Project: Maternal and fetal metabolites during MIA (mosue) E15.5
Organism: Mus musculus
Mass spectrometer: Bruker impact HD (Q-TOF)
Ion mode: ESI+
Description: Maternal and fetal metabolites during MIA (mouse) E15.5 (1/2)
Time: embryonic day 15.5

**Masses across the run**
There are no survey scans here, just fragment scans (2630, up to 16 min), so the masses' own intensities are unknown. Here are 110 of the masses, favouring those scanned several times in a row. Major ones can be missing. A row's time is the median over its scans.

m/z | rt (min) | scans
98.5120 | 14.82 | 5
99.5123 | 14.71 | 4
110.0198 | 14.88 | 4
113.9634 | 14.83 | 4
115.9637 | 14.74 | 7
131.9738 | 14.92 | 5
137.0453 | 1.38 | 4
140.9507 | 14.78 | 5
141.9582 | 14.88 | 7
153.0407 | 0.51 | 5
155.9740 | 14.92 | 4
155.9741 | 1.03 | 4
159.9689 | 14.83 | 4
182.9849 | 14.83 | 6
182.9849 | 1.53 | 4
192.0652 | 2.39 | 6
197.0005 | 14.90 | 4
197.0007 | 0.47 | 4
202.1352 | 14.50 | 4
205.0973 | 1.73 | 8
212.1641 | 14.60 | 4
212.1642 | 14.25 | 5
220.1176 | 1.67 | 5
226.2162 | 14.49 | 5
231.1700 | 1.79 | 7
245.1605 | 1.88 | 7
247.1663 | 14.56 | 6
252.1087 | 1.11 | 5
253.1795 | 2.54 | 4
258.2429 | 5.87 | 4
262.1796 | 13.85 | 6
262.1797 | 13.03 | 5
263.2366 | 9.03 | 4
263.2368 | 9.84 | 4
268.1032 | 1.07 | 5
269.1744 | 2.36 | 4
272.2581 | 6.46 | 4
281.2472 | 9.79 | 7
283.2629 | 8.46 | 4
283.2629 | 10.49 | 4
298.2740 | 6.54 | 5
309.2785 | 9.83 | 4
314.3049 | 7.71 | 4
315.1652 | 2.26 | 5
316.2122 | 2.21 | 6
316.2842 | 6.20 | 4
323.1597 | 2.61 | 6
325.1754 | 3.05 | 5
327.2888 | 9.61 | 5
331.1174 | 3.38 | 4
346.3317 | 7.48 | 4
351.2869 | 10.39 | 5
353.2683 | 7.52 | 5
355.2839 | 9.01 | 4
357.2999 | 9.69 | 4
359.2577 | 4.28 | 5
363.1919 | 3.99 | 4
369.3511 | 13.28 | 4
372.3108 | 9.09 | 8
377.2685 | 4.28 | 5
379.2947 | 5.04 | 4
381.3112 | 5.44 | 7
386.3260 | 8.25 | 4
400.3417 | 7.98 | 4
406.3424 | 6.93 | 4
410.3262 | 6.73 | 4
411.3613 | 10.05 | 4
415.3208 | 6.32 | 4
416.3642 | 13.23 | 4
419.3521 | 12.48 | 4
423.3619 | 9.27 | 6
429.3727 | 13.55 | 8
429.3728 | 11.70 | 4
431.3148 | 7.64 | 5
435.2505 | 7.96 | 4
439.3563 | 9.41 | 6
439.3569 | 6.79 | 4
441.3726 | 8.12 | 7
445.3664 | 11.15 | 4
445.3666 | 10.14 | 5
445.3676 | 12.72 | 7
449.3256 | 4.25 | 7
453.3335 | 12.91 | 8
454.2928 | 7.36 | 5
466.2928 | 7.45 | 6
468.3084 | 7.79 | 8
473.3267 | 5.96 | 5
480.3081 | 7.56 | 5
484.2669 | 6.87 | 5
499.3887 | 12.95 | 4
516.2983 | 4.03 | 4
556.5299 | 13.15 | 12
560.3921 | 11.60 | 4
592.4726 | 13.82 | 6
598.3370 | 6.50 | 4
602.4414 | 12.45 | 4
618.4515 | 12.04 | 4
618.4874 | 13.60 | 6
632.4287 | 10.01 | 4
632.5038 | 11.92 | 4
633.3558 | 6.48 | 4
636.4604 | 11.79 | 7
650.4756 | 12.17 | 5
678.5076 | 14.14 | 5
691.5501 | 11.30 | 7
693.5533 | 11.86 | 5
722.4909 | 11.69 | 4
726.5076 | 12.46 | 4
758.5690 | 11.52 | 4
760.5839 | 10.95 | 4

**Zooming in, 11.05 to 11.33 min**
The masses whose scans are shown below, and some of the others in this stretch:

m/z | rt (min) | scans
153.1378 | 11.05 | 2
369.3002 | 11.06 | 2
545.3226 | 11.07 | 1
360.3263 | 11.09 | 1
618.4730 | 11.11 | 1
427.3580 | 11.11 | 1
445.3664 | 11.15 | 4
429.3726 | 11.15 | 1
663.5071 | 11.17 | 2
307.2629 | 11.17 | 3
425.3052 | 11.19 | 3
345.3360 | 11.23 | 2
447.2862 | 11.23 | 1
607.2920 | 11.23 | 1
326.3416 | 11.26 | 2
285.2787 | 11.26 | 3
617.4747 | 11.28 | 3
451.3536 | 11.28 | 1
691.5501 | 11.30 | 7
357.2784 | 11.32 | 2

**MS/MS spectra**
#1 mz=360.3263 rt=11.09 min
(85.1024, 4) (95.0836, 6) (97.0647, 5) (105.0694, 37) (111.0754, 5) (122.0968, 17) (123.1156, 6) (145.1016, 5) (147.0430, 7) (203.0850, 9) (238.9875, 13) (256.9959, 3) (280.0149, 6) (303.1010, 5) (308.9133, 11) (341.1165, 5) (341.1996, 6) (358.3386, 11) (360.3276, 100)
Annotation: Likely C16 0 N-Acyl 2-phenylethylamine, CCCCCCCCCCCCCCCC(=O)NCCc1ccccc1 or a close isomer (C24H41NO, [M+H]+).

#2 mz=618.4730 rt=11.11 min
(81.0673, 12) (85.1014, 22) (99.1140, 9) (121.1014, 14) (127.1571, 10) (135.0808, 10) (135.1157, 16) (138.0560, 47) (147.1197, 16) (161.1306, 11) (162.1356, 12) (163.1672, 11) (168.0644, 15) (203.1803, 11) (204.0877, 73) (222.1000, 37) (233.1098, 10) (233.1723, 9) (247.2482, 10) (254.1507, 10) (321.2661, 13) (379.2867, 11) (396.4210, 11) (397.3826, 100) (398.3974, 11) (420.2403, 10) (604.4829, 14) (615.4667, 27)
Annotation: Best ion formula, uncertain: C37H64NO6+.

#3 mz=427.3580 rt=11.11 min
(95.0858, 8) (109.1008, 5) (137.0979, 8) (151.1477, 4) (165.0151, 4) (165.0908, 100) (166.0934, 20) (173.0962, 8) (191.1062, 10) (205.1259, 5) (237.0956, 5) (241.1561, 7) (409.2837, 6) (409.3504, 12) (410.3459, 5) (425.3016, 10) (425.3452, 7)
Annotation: Best ion formula, uncertain: C29H47O2+. Another ion of the same compound would help confirm this. Confidence 0.57.
Annotated peaks: 191.1062 = C12H15O2+; 173.0962 = C12H13O+; 165.0908 = C10H13O2+; 151.1477 = C11H19+; 109.1008 = C8H13+; 95.0858 = C7H11+

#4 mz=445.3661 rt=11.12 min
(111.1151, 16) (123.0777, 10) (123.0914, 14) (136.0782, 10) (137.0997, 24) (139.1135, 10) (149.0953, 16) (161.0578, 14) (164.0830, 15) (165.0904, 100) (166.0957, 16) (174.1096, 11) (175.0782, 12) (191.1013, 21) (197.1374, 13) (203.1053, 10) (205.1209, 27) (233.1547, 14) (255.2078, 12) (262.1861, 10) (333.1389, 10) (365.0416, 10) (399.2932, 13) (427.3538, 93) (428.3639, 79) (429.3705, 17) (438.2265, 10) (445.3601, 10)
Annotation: The ion is C29H49O3+. A better scan would help confirm this.

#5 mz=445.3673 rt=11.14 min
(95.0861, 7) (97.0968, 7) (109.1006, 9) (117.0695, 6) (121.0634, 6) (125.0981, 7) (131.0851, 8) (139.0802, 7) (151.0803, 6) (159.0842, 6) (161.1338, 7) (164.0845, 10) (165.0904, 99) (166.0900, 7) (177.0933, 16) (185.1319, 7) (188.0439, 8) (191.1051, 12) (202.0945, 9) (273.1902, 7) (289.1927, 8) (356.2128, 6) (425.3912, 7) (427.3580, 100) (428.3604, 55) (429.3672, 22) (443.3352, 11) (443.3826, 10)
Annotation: Ion C29H49O3+, likely [M+H]+ of C29H48O3; structure open.

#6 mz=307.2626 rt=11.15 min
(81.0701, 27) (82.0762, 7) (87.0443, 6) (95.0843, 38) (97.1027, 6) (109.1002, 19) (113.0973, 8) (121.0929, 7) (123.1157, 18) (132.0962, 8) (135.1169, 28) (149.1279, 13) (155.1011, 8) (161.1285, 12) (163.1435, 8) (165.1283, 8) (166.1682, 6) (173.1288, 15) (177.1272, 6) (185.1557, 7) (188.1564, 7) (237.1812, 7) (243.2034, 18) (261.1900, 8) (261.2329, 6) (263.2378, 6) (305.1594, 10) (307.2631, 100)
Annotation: The ion is C20H35O2+.

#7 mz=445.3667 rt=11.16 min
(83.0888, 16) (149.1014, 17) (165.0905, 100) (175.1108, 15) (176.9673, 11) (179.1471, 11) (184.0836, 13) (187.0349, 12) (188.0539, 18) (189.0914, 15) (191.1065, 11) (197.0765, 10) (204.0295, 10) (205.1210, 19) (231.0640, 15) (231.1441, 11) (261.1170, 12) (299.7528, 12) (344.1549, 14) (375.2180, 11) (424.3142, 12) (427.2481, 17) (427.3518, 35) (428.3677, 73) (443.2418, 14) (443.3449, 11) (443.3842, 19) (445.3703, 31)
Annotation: The ion is C29H49O3+.

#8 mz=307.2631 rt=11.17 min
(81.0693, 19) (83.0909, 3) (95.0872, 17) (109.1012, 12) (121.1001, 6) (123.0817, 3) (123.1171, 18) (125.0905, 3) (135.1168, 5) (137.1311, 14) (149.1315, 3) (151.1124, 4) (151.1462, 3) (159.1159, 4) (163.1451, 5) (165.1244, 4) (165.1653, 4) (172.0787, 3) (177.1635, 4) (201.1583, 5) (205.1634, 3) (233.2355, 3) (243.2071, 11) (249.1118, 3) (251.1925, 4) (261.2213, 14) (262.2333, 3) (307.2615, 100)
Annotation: The ion is C20H35O2+. A better scan would help confirm this.

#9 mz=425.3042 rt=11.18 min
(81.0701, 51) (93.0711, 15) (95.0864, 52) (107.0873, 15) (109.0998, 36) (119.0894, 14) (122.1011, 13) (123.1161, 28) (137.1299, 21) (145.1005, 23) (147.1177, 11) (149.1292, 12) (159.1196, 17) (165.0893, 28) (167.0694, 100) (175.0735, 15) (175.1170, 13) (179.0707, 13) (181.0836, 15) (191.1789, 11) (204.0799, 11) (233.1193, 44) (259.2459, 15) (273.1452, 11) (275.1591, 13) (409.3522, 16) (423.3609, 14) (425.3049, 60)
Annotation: Best ion formula, uncertain: C28H41O3+. A better scan would help confirm this.

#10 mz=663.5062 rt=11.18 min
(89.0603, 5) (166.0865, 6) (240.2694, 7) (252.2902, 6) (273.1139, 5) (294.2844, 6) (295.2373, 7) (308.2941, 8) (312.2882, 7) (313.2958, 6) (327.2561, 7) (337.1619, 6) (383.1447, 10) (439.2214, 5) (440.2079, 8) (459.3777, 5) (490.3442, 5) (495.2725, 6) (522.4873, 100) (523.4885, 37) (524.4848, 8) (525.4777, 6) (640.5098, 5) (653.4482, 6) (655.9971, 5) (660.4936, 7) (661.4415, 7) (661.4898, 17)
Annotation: Losses from the precursor: C2H8NO4P to 522.4873. By mass alone: 166.0865 C9H12NO2+. No confident formula. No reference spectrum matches.

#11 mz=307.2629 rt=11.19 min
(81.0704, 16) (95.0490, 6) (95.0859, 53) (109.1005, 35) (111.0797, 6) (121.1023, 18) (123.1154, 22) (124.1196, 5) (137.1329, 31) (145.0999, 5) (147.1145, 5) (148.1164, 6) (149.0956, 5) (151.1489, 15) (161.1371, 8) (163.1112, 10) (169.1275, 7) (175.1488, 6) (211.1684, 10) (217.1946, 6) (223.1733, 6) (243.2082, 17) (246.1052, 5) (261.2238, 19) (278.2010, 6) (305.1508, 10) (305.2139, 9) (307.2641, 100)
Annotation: A weak lead: FA 18:3 ethyl ester, C20H34O2, [M+H]+. Confidence 0.51.
Annotated peaks: 307.2641 = C20H35O2+ precursor; 217.1946 = C16H25+ (C4H10O2 lost); 211.1684 = C13H23O2+ (C7H12 lost); 163.1112 = C11H15O+; 151.1489 = C11H19+; 149.0956 = C10H13O+; 137.1329 = C10H17+; 111.0797 = C7H11O+; 109.1005 = C8H13+; 95.0859 = C7H11+; 95.0490 = C6H7O+; 81.0704 = C6H9+

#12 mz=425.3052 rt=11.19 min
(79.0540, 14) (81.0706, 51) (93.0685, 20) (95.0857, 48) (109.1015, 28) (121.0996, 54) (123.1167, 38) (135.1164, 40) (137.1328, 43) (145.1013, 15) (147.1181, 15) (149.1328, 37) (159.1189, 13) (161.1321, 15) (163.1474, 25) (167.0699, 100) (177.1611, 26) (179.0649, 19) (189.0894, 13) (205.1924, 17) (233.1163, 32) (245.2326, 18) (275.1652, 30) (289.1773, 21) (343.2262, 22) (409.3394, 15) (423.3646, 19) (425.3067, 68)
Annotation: Best ion formula, uncertain: C28H41O3+. Confidence 0.89.
Annotated peaks: 425.3067 = C28H41O3+ precursor; 343.2262 = C22H31O3+ (C6H10 lost); 233.1163 = C14H17O3+; 167.0699 = C9H11O3+; 163.1474 = C12H19+; 161.1321 = C12H17+; 149.1328 = C11H17+; 145.1013 = C11H13+; 137.1328 = C10H17+; 135.1164 = C10H15+; 123.1167 = C9H15+; 109.1015 = C8H13+; 95.0857 = C7H11+; 81.0706 = C6H9+; 79.0540 = C6H7+

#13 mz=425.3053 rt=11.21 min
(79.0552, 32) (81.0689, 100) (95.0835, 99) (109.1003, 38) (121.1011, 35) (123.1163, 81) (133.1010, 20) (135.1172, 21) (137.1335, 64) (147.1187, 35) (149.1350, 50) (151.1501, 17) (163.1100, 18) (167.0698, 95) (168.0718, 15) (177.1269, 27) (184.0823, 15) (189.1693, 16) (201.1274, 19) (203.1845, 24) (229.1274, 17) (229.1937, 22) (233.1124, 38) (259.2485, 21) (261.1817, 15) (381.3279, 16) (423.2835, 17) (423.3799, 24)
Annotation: Best ion formula, uncertain: C28H41O3+.

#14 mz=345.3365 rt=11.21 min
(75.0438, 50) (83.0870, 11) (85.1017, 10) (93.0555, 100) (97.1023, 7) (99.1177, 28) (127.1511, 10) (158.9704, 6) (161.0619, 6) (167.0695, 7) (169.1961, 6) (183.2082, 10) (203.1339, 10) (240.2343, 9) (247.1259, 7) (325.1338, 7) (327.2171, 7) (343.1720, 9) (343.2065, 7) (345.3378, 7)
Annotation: The ion is C21H45O3+. A better scan would help confirm this.

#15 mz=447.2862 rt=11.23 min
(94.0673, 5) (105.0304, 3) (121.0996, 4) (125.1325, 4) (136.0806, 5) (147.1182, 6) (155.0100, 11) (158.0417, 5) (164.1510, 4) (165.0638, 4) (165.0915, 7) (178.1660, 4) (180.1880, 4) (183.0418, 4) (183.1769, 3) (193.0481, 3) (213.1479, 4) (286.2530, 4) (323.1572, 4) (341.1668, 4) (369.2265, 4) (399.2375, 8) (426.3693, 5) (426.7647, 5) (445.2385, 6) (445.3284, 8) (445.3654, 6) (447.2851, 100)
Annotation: Best ion formula, uncertain: C28H40NaO3+. Another ion of the same compound would help confirm this.

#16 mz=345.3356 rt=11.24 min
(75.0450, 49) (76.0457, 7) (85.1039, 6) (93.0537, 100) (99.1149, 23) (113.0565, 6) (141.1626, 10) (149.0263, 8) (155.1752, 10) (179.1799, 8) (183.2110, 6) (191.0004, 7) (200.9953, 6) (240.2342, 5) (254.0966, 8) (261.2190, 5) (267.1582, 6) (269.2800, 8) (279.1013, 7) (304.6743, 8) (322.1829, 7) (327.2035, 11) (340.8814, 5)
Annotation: [M+H]+ of MG O-18:0, C21H44O3. Confidence 0.93.
Annotated peaks: 183.2110 = C13H27+; 179.1799 = C13H23+; 141.1626 = C10H21+; 93.0537 = C3H9O3+

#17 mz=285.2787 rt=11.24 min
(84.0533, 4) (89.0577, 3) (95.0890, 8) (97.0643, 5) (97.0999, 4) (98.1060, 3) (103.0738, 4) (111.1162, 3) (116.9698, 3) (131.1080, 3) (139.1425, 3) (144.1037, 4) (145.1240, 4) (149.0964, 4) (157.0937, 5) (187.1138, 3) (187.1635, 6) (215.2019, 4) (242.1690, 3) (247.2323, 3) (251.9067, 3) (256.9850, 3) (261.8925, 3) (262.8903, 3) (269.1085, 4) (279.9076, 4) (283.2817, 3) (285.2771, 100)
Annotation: Best ion formula, uncertain: C18H37O2+.

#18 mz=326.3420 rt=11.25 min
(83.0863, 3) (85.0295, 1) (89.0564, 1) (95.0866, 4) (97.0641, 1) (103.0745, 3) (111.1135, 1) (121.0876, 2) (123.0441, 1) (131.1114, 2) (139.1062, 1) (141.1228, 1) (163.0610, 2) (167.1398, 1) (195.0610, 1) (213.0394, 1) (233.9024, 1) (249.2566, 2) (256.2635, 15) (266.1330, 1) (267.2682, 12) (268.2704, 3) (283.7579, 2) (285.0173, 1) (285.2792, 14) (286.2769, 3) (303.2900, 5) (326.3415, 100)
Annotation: Best ion formula, uncertain: C21H44NO+.

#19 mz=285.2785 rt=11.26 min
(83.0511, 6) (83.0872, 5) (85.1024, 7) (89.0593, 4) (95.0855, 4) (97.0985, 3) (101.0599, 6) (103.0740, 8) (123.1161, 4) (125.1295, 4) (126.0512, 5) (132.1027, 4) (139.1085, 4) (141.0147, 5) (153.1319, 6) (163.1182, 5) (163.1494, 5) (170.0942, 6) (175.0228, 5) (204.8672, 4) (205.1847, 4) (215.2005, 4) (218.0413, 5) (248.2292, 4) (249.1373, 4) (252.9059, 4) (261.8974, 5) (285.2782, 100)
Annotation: The ion is C18H37O2+.

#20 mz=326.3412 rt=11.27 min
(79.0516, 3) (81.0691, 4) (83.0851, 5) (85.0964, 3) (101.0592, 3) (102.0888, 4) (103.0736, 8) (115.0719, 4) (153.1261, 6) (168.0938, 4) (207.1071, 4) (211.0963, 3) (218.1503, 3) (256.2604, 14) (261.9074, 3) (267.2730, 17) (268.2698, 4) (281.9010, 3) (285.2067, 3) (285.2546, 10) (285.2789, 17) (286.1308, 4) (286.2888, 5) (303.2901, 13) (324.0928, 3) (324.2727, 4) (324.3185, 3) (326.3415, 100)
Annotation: By mass alone: 101.0592 C5H9O2+, 83.0851 C6H11+. No confident formula. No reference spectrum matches.

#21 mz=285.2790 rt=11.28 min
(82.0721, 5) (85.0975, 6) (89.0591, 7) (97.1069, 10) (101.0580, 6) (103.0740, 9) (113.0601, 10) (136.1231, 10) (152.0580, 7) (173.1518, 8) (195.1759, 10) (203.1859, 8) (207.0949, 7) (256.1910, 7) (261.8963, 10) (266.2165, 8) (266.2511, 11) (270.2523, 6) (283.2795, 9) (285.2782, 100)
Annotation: The ion is C18H37O2+. A better scan would help confirm this.

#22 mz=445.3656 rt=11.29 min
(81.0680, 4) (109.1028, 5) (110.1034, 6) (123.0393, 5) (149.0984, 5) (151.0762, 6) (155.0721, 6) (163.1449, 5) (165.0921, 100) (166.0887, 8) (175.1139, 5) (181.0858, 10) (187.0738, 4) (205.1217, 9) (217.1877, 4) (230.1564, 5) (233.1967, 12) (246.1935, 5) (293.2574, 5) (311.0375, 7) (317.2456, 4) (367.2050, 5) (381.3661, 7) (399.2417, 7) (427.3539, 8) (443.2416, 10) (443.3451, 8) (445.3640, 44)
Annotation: Best ion formula, uncertain: C29H49O3+. A better scan would help confirm this.

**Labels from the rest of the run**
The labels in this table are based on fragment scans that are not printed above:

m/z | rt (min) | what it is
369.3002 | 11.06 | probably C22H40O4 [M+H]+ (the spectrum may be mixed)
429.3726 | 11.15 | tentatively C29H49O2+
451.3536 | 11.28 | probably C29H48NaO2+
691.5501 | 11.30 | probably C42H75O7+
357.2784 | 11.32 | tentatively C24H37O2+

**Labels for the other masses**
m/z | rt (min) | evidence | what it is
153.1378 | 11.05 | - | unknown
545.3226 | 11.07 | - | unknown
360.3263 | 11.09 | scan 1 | likely C16 0 N-Acyl 2-phenylethylamine or an isomer, C24H41NO [M+H]+
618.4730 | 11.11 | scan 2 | tentatively C37H64NO6+
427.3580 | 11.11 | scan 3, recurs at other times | tentatively C29H47O2+ (perhaps background, or a peak's tail)
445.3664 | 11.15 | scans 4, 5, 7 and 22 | probably C29H48O3 [M+H]+
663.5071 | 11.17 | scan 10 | unknown
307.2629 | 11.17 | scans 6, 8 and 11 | tentatively FA 18:3 ethyl ester, C20H34O2 [M+H]+
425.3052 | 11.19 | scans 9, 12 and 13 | tentatively C28H41O3+
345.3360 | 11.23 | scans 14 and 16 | MG O-18:0, C21H44O3 [M+H]+
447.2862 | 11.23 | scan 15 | tentatively C28H40NaO3+
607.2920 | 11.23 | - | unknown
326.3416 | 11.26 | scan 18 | tentatively C21H44NO+
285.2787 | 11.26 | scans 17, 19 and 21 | tentatively C18H37O2+
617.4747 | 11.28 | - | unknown